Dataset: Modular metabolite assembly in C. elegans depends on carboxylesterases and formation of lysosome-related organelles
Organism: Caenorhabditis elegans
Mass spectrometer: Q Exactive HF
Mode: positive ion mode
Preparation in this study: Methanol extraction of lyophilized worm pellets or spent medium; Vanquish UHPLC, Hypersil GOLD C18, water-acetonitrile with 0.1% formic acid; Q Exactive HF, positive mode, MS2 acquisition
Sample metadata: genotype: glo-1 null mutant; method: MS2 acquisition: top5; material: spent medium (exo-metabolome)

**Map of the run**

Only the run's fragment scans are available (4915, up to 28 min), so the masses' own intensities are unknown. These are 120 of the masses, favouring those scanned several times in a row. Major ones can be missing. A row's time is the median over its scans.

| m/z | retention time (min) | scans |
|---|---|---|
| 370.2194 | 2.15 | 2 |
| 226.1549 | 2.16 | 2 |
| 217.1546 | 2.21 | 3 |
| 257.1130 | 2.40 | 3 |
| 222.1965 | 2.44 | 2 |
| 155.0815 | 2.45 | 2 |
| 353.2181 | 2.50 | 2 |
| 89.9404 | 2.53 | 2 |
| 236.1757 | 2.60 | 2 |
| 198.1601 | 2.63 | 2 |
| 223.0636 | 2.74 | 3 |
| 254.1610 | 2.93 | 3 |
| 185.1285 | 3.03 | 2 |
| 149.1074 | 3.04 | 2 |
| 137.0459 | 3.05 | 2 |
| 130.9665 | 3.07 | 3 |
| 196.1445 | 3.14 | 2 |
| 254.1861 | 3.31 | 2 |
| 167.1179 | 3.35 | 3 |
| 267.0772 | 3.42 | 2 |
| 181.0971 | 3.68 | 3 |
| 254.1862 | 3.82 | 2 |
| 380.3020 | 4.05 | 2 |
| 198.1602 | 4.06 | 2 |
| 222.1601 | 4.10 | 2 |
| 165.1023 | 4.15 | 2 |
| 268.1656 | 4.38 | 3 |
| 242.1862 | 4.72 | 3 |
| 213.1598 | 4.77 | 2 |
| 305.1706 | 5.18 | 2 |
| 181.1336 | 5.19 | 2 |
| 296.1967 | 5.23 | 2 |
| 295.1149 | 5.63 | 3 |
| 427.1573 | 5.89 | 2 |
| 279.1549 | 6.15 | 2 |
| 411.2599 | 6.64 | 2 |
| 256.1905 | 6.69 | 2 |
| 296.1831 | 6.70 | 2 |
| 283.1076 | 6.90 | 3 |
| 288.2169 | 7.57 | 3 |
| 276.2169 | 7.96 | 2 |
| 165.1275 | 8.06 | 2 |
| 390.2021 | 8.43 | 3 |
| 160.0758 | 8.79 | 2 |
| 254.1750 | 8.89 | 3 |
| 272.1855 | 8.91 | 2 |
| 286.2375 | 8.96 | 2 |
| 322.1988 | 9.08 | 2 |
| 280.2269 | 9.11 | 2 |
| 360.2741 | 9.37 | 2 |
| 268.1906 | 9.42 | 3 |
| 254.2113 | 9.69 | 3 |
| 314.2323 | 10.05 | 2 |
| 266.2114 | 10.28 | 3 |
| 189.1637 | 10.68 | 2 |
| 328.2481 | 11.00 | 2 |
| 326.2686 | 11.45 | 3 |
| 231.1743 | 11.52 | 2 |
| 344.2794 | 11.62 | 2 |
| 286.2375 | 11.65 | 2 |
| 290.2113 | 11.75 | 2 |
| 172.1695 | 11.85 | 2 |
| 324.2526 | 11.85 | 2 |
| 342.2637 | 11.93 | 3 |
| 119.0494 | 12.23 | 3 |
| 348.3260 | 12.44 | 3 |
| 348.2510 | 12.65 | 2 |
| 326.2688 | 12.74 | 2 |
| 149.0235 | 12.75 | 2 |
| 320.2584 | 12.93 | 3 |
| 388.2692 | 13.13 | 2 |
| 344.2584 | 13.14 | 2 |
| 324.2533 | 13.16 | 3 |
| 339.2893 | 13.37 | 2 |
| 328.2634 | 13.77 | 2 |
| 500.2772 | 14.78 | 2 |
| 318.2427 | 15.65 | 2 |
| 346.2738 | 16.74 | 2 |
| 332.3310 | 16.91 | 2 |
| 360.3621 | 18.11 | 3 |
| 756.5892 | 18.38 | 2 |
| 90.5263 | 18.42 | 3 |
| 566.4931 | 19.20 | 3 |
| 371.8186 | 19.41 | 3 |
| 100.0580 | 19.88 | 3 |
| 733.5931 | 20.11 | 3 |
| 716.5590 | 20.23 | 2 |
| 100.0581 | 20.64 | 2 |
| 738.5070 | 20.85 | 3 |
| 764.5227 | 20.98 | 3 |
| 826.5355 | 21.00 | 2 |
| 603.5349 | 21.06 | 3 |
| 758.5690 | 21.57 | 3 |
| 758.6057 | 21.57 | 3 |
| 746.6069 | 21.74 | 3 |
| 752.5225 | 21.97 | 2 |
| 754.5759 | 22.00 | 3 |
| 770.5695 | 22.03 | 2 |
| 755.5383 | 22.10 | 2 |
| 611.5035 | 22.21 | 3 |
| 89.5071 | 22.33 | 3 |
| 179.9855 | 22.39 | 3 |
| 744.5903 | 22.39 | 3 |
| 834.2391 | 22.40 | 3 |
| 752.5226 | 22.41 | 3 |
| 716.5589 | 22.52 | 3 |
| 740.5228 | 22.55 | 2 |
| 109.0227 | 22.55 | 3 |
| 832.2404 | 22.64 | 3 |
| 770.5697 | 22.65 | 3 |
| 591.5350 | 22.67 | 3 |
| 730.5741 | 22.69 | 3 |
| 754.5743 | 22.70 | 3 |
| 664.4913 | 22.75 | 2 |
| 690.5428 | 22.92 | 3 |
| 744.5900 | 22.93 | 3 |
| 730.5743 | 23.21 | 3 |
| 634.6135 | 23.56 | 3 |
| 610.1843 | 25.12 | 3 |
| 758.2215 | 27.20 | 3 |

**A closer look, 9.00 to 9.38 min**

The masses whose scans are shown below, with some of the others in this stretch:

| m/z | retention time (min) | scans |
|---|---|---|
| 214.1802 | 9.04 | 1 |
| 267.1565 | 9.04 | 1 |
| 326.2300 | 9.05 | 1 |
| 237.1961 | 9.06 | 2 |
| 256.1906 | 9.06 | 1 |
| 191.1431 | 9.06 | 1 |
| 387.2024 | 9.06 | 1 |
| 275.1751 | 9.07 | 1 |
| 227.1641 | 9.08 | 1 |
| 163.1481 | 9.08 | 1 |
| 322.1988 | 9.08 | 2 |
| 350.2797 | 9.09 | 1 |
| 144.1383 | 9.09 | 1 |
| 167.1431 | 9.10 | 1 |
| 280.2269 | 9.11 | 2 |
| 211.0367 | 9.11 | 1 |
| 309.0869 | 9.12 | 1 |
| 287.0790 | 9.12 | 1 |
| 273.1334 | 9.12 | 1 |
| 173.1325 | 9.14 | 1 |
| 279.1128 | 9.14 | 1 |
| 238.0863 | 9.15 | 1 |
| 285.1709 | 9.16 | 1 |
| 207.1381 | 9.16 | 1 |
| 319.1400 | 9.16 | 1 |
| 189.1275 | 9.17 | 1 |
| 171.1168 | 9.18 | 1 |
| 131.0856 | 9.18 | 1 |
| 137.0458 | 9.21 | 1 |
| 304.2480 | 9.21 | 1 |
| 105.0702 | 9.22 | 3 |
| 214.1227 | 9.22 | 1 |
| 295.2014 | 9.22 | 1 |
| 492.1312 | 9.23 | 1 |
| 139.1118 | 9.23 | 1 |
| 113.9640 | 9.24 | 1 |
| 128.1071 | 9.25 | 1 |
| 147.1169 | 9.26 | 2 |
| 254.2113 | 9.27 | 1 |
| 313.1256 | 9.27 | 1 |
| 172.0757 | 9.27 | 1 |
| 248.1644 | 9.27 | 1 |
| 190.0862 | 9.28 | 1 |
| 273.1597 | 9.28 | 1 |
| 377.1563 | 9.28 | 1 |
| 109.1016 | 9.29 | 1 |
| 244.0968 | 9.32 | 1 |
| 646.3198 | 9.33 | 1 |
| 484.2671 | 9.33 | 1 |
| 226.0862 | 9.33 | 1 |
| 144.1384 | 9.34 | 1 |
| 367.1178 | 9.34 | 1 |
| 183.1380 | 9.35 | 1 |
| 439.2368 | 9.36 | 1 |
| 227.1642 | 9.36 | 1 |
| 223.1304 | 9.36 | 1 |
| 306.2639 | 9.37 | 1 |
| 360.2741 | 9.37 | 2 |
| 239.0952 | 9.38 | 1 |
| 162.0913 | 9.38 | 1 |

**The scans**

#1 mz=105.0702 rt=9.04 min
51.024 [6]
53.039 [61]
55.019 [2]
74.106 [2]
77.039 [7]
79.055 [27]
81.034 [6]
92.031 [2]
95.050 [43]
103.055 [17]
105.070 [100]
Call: Composition C8H9+; not identified further. Confidence 1.00.
Fragment ions:
51.024 C4H3+ (C4H6 lost)
53.039 C4H5+ (C4H4 lost)
77.039 C6H5+ (C2H4 lost)
79.055 C6H7+ (C2H2 lost)
105.070 C8H9+ precursor

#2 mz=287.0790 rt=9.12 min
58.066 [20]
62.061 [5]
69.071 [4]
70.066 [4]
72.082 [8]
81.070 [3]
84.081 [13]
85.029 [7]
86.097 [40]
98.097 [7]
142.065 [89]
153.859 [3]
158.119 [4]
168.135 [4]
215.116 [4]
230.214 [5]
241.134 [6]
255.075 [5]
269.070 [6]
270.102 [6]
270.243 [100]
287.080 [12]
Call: Fragments with one fitting formula: 142.065 C10H8N+, 98.097 C6H12N+, 86.097 C5H12N+, 85.029 C4H5O2+, 84.081 C5H10N+, 72.082 C4H10N+, 62.061 C2H8NO+. Often a marker: 86.097 (leucine or isoleucine immonium); isomers are possible. No formula scored well. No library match.

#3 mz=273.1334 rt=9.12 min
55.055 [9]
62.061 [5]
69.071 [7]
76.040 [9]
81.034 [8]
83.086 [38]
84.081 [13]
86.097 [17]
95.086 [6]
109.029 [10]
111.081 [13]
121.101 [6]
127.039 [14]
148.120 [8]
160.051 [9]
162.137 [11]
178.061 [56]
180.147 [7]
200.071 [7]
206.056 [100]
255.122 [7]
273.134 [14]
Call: Losses from the precursor: C6H10O5 to 111.081. Fragments with one fitting formula: 127.039 C6H7O3+, 111.081 C7H11O+, 109.029 C6H5O2+, 95.086 C7H11+, 86.097 C5H12N+, 84.081 C5H10N+, 83.086 C6H11+, 81.034 C5H5O+, 76.040 C2H6NO2+, 69.071 C5H9+, 62.061 C2H8NO+. Often a marker: 86.097 (leucine or isoleucine immonium); isomers are possible. No formula scored well. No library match.

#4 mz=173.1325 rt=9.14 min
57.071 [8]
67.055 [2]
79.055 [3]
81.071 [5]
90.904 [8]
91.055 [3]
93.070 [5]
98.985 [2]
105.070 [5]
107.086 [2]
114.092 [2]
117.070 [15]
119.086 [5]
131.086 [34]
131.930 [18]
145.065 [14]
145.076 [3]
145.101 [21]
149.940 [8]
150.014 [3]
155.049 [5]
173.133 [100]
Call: Composition C13H17+; not identified further. Confidence 0.98.
Fragment ions:
57.071 C4H9+
67.055 C5H7+
79.055 C6H7+ (C7H10 lost)
81.071 C6H9+ (C7H8 lost)
91.055 C7H7+ (C6H10 lost)
93.070 C7H9+ (C6H8 lost)
105.070 C8H9+ (C5H8 lost)
107.086 C8H11+ (C5H6 lost)
117.070 C9H9+ (C4H8 lost)
119.086 C9H11+ (C4H6 lost)
131.086 C10H11+ (C3H6 lost)
145.101 C11H13+ (C2H4 lost)
173.133 C13H17+ precursor

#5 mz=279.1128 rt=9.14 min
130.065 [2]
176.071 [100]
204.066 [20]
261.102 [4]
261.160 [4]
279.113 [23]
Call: Likely formula C17H14N2O2 ([M+H]+, ion C17H15N2O2+). Confidence 1.00.
Fragment ions:
176.071 C10H10NO2+
279.113 C17H15N2O2+ precursor

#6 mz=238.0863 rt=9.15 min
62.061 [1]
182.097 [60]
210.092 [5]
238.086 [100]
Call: Composition C15H12NO2+; not identified further. Confidence 0.95.
Fragment ions:
182.097 C13H12N+ (C2O2 lost)
210.092 C14H12NO+ (CO lost)
238.086 C15H12NO2+ precursor

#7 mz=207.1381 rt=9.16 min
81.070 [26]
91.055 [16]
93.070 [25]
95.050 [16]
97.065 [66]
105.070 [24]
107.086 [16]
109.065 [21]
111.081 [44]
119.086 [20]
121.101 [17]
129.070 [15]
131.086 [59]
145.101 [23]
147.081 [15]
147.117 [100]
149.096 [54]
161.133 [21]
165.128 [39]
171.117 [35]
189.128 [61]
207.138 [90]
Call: Likely formula C13H18O2 ([M+H]+, ion C13H19O2+). Confidence 0.73.
Fragment ions:
81.070 C6H9+
91.055 C7H7+
93.070 C7H9+
95.050 C6H7O+
97.065 C6H9O+
105.070 C8H9+
107.086 C8H11+
109.065 C7H9O+ (C6H10O lost)
111.081 C7H11O+ (C6H8O lost)
119.086 C9H11+ (C4H8O2 lost)
121.101 C9H13+ (C4H6O2 lost)
129.070 C10H9+
131.086 C10H11+ (C3H8O2 lost)
145.101 C11H13+ (C2H6O2 lost)
147.081 C10H11O+ (C3H8O lost)
147.117 C11H15+ (C2H4O2 lost)
149.096 C10H13O+ (C3H6O lost)
161.133 C12H17+ (CH2O2 lost)
165.128 C11H17O+ (C2H2O lost)
171.117 C13H15+ (2 H2O lost)
189.128 C13H17O+ (H2O lost)
207.138 C13H19O2+ precursor
Ranked candidates for C13H18O2 [M+H]+:
CC1=CCC2(O1)C(C)=CC(=O)CC2(C)C (5%)
4-Oxo-b-ionone, CC(=O)C=CC1=C(C)C(=O)CCC1(C)C (5%)
3,5,5-trimethyl-4-[(E)-3-oxobut-1-enyl]cyclohex-2-en-1-one, CC(=O)C=CC1C(C)=CC(=O)CC1(C)C (5%)
C=C1C=CCC(C)(C)C1(O)C=CC(C)=O (3%)
something else (82%)

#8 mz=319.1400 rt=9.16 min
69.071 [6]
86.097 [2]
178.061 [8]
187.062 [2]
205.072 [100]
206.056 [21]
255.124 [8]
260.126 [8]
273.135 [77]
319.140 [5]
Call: Likely formula C15H18N4O4 ([M+H]+, ion C15H19N4O4+). Confidence 0.99.
Fragment ions:
69.071 C5H9+
178.061 C8H8N3O2+
205.072 C9H9N4O2+
206.056 C9H8N3O3+
319.140 C15H19N4O4+ precursor
Ranked candidates for C15H18N4O4 [M+H]+:
CCC(C)C(NC(=O)c1ccc2nc(C)[nH]c(=O)c2n1)C(=O)O (in silico) (15%)
something else (85%)

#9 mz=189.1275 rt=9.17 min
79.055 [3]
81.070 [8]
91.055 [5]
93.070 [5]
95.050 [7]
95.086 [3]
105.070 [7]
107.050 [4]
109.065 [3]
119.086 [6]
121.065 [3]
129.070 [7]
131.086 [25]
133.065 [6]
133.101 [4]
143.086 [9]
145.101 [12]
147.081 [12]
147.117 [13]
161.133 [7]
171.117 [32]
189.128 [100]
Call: Elutes with scan 7, and together they fit one molecule, C13H18O2, as [M+H]+ there and [M+H-H2O]+ here. So this ion is probably C13H17O+.
Fragment ions:
79.055 C6H7+
81.070 C6H9+
91.055 C7H7+ (C6H10O lost)
93.070 C7H9+ (C6H8O lost)
95.050 C6H7O+ (C7H10 lost)
95.086 C7H11+ (C6H6O lost)
105.070 C8H9+ (C5H8O lost)
107.050 C7H7O+ (C6H10 lost)
109.065 C7H9O+ (C6H8 lost)
119.086 C9H11+ (C4H6O lost)
121.065 C8H9O+ (C5H8 lost)
129.070 C10H9+ (C3H8O lost)
131.086 C10H11+ (C3H6O lost)
133.065 C9H9O+ (C4H8 lost)
133.101 C10H13+ (C3H4O lost)
143.086 C11H11+ (C2H6O lost)
145.101 C11H13+ (C2H4O lost)
147.081 C10H11O+ (C3H6 lost)
147.117 C11H15+ (C2H2O lost)
161.133 C12H17+ (CO lost)
171.117 C13H15+ (H2O lost)
189.128 C13H17O+ precursor

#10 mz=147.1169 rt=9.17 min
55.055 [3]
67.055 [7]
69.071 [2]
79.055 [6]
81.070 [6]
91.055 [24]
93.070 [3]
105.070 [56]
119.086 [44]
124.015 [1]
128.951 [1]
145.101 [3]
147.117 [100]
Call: Composition C11H15+; not identified further. Confidence 1.00.
Fragment ions:
55.055 C4H7+ (C7H8 lost)
67.055 C5H7+ (C6H8 lost)
69.071 C5H9+ (C6H6 lost)
79.055 C6H7+ (C5H8 lost)
81.070 C6H9+ (C5H6 lost)
91.055 C7H7+ (C4H8 lost)
93.070 C7H9+ (C4H6 lost)
105.070 C8H9+ (C3H6 lost)
119.086 C9H11+ (C2H4 lost)
147.117 C11H15+ precursor

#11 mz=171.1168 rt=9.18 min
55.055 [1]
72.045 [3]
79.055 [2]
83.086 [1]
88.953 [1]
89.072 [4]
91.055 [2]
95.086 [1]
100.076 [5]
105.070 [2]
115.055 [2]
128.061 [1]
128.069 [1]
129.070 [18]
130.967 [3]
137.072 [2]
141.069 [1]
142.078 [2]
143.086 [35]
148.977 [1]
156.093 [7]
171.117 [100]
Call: Comes out with scan 7, and together they fit one molecule, C13H18O2, as [M+H]+ there and [M+H-2H2O]+ here. So this ion is probably C13H15+.
Fragment ions:
79.055 C6H7+ (C7H8 lost)
91.055 C7H7+ (C6H8 lost)
105.070 C8H9+ (C5H6 lost)
115.055 C9H7+ (C4H8 lost)
129.070 C10H9+ (C3H6 lost)
143.086 C11H11+ (C2H4 lost)
156.093 C12H12+•
171.117 C13H15+ precursor

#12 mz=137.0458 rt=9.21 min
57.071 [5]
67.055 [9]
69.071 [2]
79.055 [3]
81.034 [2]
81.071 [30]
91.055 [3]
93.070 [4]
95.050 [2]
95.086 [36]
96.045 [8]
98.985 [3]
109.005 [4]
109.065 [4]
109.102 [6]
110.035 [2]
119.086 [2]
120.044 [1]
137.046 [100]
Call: Likely formula C5H4N4O ([M+H]+, ion C5H5N4O+).

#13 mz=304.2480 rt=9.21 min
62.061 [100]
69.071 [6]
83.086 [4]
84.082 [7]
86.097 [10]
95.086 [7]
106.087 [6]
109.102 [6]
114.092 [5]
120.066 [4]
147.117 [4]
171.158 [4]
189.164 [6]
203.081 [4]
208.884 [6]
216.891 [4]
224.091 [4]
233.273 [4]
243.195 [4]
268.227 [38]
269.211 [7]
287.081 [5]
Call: Likely formula C16H33NO4 ([M+H]+, ion C16H34NO4+). Confidence 0.94.
Fragment ions:
62.061 C2H8NO+
69.071 C5H9+
84.082 C5H10N+
86.097 C5H12N+
95.086 C7H11+
106.087 C4H12NO2+
109.102 C8H13+
114.092 C6H12NO+
147.117 C11H15+
189.164 C14H21+

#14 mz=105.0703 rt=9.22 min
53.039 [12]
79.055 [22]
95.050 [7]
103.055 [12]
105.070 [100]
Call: Composition C8H9+; not identified further. Confidence 1.00.
Fragment ions:
53.039 C4H5+ (C4H4 lost)
79.055 C6H7+ (C2H2 lost)
105.070 C8H9+ precursor

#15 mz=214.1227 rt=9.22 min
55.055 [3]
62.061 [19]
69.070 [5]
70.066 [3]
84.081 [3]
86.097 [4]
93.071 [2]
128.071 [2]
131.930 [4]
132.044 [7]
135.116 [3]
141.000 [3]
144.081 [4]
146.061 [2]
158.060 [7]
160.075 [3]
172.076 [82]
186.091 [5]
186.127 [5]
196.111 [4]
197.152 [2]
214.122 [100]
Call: Composition C14H16NO+; not identified further. Confidence 0.97.
Fragment ions:
62.061 C2H8NO+
69.070 C5H9+
132.044 C8H6NO+ (C6H10 lost)
144.081 C10H10N+ (C4H6O lost)
158.060 C10H8NO+ (C4H8 lost)
172.076 C11H10NO+ (C3H6 lost)
186.091 C12H12NO+ (C2H4 lost)
214.122 C14H16NO+ precursor

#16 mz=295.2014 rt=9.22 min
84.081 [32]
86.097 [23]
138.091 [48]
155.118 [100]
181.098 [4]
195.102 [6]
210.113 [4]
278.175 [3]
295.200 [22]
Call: Composition C16H27N2O3+; not identified further. Confidence 0.94.
Fragment ions:
84.081 C5H10N+
86.097 C5H12N+
138.091 C8H12NO+
155.118 C8H15N2O+
181.098 C9H13N2O2+
195.102 C11H15O3+
210.113 C11H16NO3+ (C5H11N lost)
295.200 C16H27N2O3+ precursor

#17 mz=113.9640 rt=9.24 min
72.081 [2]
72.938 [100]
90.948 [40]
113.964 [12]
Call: Probably not a sample metabolite as such: iron adduct ion, FeC2H4NO+. Confidence 0.96.

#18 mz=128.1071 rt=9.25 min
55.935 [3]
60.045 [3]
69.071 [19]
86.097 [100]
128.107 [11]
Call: Composition C7H14NO+; not identified further. Confidence 0.99.
Fragment ions:
69.071 C5H9+ (C2H5NO lost)
86.097 C5H12N+ (C2H2O lost)
128.107 C7H14NO+ precursor
Ranked candidates for C7H13NO [M+H]+:
N-pent-4-enylacetamide, C=CCCCNC(C)=O (30%)
N-[(E)-pent-2-en-2-yl]acetamide, CCC=C(C)NC(C)=O (3%)
something else (67%)

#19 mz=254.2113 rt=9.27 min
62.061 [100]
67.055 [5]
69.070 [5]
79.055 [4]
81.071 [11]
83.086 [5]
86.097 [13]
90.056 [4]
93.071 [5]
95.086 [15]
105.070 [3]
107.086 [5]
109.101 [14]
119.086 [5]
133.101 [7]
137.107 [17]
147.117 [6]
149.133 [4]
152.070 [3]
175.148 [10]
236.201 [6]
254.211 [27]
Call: [M+H]+ of NAE 13:2, C15H27NO2 (rule-based lipid annotation). The chain is known only by its carbons and double bonds.
Fragment ions:
62.061 C2H8NO+
67.055 C5H7+
69.070 C5H9+
79.055 C6H7+
81.071 C6H9+
83.086 C6H11+
93.071 C7H9+
95.086 C7H11+
107.086 C8H11+
109.101 C8H13+
119.086 C9H11+
133.101 C10H13+
175.148 C13H19+
236.201 C15H26NO+ (H2O lost)
254.211 C15H28NO2+ precursor

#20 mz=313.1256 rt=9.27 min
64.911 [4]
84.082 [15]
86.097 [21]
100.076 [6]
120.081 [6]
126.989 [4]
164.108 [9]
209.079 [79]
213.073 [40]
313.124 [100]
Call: Fragments with one fitting formula: 100.076 C5H10NO+, 86.097 C5H12N+, 84.082 C5H10N+. Often a marker: 86.097 (leucine or isoleucine immonium), 84.082 (lysine or pipecolate immonium); isomers are possible. No formula scored well. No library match.

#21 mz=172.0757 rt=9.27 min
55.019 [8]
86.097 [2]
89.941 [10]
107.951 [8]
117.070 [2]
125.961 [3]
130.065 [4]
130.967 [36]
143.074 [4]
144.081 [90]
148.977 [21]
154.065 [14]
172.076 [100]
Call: Composition C11H10NO+; not identified further. Confidence 0.93.
Fragment ions:
55.019 C3H3O+
130.065 C9H8N+ (C2H2O lost)
144.081 C10H10N+ (CO lost)
154.065 C11H8N+ (H2O lost)
172.076 C11H10NO+ precursor

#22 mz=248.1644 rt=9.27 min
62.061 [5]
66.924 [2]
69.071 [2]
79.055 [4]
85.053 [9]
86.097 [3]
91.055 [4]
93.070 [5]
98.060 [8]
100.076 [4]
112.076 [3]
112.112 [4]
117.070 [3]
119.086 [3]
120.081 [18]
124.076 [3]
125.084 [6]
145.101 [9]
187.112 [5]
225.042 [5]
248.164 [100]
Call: Composition C15H22NO2+; not identified further. Confidence 0.99.
Fragment ions:
62.061 C2H8NO+
69.071 C5H9+
79.055 C6H7+
86.097 C5H12N+
91.055 C7H7+
93.070 C7H9+
98.060 C5H8NO+
100.076 C5H10NO+
112.076 C6H10NO+
112.112 C7H14N+
117.070 C9H9+
119.086 C9H11+
120.081 C8H10N+
124.076 C7H10NO+
145.101 C11H13+
187.112 C13H15O+ (C2H7NO lost)
248.164 C15H22NO2+ precursor

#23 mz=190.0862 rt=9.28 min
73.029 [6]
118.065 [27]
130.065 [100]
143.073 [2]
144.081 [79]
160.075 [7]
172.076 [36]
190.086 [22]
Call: Likely formula C11H11NO2 ([M+H]+, ion C11H12NO2+). Confidence 0.91. Likely class: Indoles and derivatives.
Fragment ions:
73.029 C3H5O2+
118.065 C8H8N+ (C3H4O2 lost)
130.065 C9H8N+ (C2H4O2 lost)
144.081 C10H10N+ (CH2O2 lost)
172.076 C11H10NO+ (H2O lost)
190.086 C11H12NO2+ precursor
Ranked candidates for C11H11NO2 [M+H]+:
2-hydroxy-3-(1H-indol-3-yl)propanal, O=CC(O)Cc1c[nH]c2ccccc12 (13%)
2-hydroxy-3-(1H-indol-2-yl)propanal, O=CC(O)Cc1cc2ccccc2[nH]1 (5%)
something else (82%)

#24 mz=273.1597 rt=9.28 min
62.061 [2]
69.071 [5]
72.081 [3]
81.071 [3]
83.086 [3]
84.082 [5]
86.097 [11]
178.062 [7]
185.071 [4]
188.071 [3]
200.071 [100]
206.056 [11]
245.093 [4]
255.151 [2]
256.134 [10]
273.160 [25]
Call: Likely formula C16H20N2O2 ([M+H]+, ion C16H21N2O2+). Confidence 0.70.
Fragment ions:
69.071 C5H9+
84.082 C5H10N+
86.097 C5H12N+
200.071 C12H10NO2+ (C4H11N lost)
256.134 C16H18NO2+ (NH3 lost)
273.160 C16H21N2O2+ precursor
Ranked candidates for C16H20N2O2 [M+H]+:
N-(5-aminopentyl)-1-hydroxynaphthalene-2-carboxamide, NCCCCCNC(=O)c1ccc2ccccc2c1O (25%)
NCCCCCNC(=O)c1cc2ccccc2cc1O (in silico) (4%)
something else (71%)

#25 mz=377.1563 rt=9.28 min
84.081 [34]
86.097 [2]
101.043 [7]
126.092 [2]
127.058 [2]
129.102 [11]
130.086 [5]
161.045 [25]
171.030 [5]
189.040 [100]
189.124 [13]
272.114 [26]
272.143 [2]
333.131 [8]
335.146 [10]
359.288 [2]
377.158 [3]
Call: Likely formula C16H28N2O4S2 ([M+H]+, ion C16H29N2O4S2+). Confidence 0.98.
Fragment ions:
84.081 C5H10N+
101.043 C5H9S+
129.102 C6H13N2O+
130.086 C6H12NO2+
161.045 C7H13S2+
171.030 C8H11S2+
189.040 C8H13OS2+
189.124 C8H17N2O3+
333.131 C14H25N2O3S2+ (C2H4O lost)
335.146 C14H27N2O3S2+ (C2H2O lost)
377.158 C16H29N2O4S2+ precursor
Ranked candidates for C16H28N2O4S2 [M+H]+:
CC(=O)NC(CCCCNC(=O)CCCCC1CCSS1)C(=O)O (in silico) (22%)
something else (78%)

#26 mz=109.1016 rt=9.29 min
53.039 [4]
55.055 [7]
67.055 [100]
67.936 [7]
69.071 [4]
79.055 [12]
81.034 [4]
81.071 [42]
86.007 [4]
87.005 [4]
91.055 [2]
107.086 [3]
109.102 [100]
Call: Composition C8H13+; not identified further. Possibly formed in the source. Confidence 1.00.
Fragment ions:
53.039 C4H5+ (C4H8 lost)
55.055 C4H7+ (C4H6 lost)
67.055 C5H7+ (C3H6 lost)
69.071 C5H9+ (C3H4 lost)
79.055 C6H7+ (C2H6 lost)
81.071 C6H9+ (C2H4 lost)
109.102 C8H13+ precursor

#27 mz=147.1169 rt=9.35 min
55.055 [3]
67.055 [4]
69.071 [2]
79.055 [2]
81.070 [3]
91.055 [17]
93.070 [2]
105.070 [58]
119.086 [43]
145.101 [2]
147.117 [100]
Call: Composition C11H15+; not identified further. Confidence 1.00.
Fragment ions:
55.055 C4H7+ (C7H8 lost)
67.055 C5H7+ (C6H8 lost)
81.070 C6H9+ (C5H6 lost)
91.055 C7H7+ (C4H8 lost)
105.070 C8H9+ (C3H6 lost)
119.086 C9H11+ (C2H4 lost)
147.117 C11H15+ precursor

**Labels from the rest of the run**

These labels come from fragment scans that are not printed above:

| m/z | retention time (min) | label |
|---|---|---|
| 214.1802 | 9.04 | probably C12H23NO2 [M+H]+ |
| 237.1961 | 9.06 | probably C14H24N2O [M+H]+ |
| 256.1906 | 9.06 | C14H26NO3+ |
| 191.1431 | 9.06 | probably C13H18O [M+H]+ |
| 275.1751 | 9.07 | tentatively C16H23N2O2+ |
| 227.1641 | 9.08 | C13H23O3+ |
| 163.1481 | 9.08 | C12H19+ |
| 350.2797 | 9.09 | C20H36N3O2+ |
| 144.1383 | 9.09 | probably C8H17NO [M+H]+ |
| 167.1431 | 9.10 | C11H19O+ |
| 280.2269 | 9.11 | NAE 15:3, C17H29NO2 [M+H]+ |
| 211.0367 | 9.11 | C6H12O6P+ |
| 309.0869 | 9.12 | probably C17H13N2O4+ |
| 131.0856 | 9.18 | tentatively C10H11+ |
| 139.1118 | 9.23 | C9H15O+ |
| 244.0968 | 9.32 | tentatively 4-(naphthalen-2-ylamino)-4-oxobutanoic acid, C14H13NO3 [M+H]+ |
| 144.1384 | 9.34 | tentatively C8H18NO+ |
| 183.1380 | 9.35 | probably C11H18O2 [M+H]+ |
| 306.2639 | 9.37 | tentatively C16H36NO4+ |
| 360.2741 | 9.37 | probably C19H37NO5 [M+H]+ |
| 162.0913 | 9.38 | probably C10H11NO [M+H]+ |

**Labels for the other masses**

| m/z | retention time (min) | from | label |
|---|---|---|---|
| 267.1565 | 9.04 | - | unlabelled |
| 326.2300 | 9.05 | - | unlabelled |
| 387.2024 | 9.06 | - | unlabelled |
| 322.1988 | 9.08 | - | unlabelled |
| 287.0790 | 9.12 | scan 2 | unlabelled |
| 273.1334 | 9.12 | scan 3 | unlabelled |
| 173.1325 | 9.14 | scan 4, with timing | probably [M+H-H2O]+ of the molecule that gives 191.1431 (C13H18O) |
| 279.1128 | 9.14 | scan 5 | probably C17H14N2O2 [M+H]+ |
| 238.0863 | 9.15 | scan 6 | C15H12NO2+ |
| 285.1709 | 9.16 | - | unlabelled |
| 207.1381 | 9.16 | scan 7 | probably C13H18O2 [M+H]+ |
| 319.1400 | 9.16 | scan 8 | probably C15H18N4O4 [M+H]+ |
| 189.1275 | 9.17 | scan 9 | C13H17O+ |
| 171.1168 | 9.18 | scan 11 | C13H15+ |
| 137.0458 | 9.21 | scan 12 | probably C5H4N4O [M+H]+ |
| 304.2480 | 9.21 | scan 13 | probably C16H33NO4 [M+H]+ |
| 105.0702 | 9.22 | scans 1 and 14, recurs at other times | C8H9+ (perhaps background, or a peak's tail) |
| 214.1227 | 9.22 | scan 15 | C14H16NO+ |
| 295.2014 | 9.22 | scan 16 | C16H27N2O3+ |
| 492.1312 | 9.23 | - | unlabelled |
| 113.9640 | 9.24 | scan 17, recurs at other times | probably an iron adduct ion (perhaps background, or a peak's tail) |
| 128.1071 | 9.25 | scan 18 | C7H14NO+ |
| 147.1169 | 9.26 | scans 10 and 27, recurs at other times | C11H15+ (perhaps background, or a peak's tail) |
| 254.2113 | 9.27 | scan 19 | NAE 13:2, C15H27NO2 [M+H]+ |
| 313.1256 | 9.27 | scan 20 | unlabelled |
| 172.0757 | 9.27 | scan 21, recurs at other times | C11H10NO+ (perhaps background, or a peak's tail) |
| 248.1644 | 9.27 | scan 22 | C15H22NO2+ |
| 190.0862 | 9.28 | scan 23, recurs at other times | probably C11H11NO2 [M+H]+ (perhaps background, or a peak's tail) |
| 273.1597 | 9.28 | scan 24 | probably C16H20N2O2 [M+H]+ |
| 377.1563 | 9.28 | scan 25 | probably C16H28N2O4S2 [M+H]+ |
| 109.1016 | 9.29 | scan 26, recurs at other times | C8H13+ (perhaps background, or a peak's tail) |
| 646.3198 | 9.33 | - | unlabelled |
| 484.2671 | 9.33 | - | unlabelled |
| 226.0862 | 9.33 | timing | probably [M+H-H2O]+ of the molecule that gives 244.0968 (tentatively 4-(naphthalen-2-ylamino)-4-oxobutanoic acid) |
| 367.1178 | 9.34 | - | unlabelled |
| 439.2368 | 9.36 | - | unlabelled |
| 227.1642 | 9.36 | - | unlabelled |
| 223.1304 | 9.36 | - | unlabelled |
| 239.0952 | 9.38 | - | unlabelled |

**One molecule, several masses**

- At 9.06 min, 2 masses probably come from one molecule, C13H18O: 191.1431 [M+H]+ and 173.1325 [M+H-H2O]+.
- At 9.32 min, 2 masses probably come from one molecule, tentatively 4-(naphthalen-2-ylamino)-4-oxobutanoic acid (C14H13NO3): 244.0968 [M+H]+ and 226.0862 [M+H-H2O]+.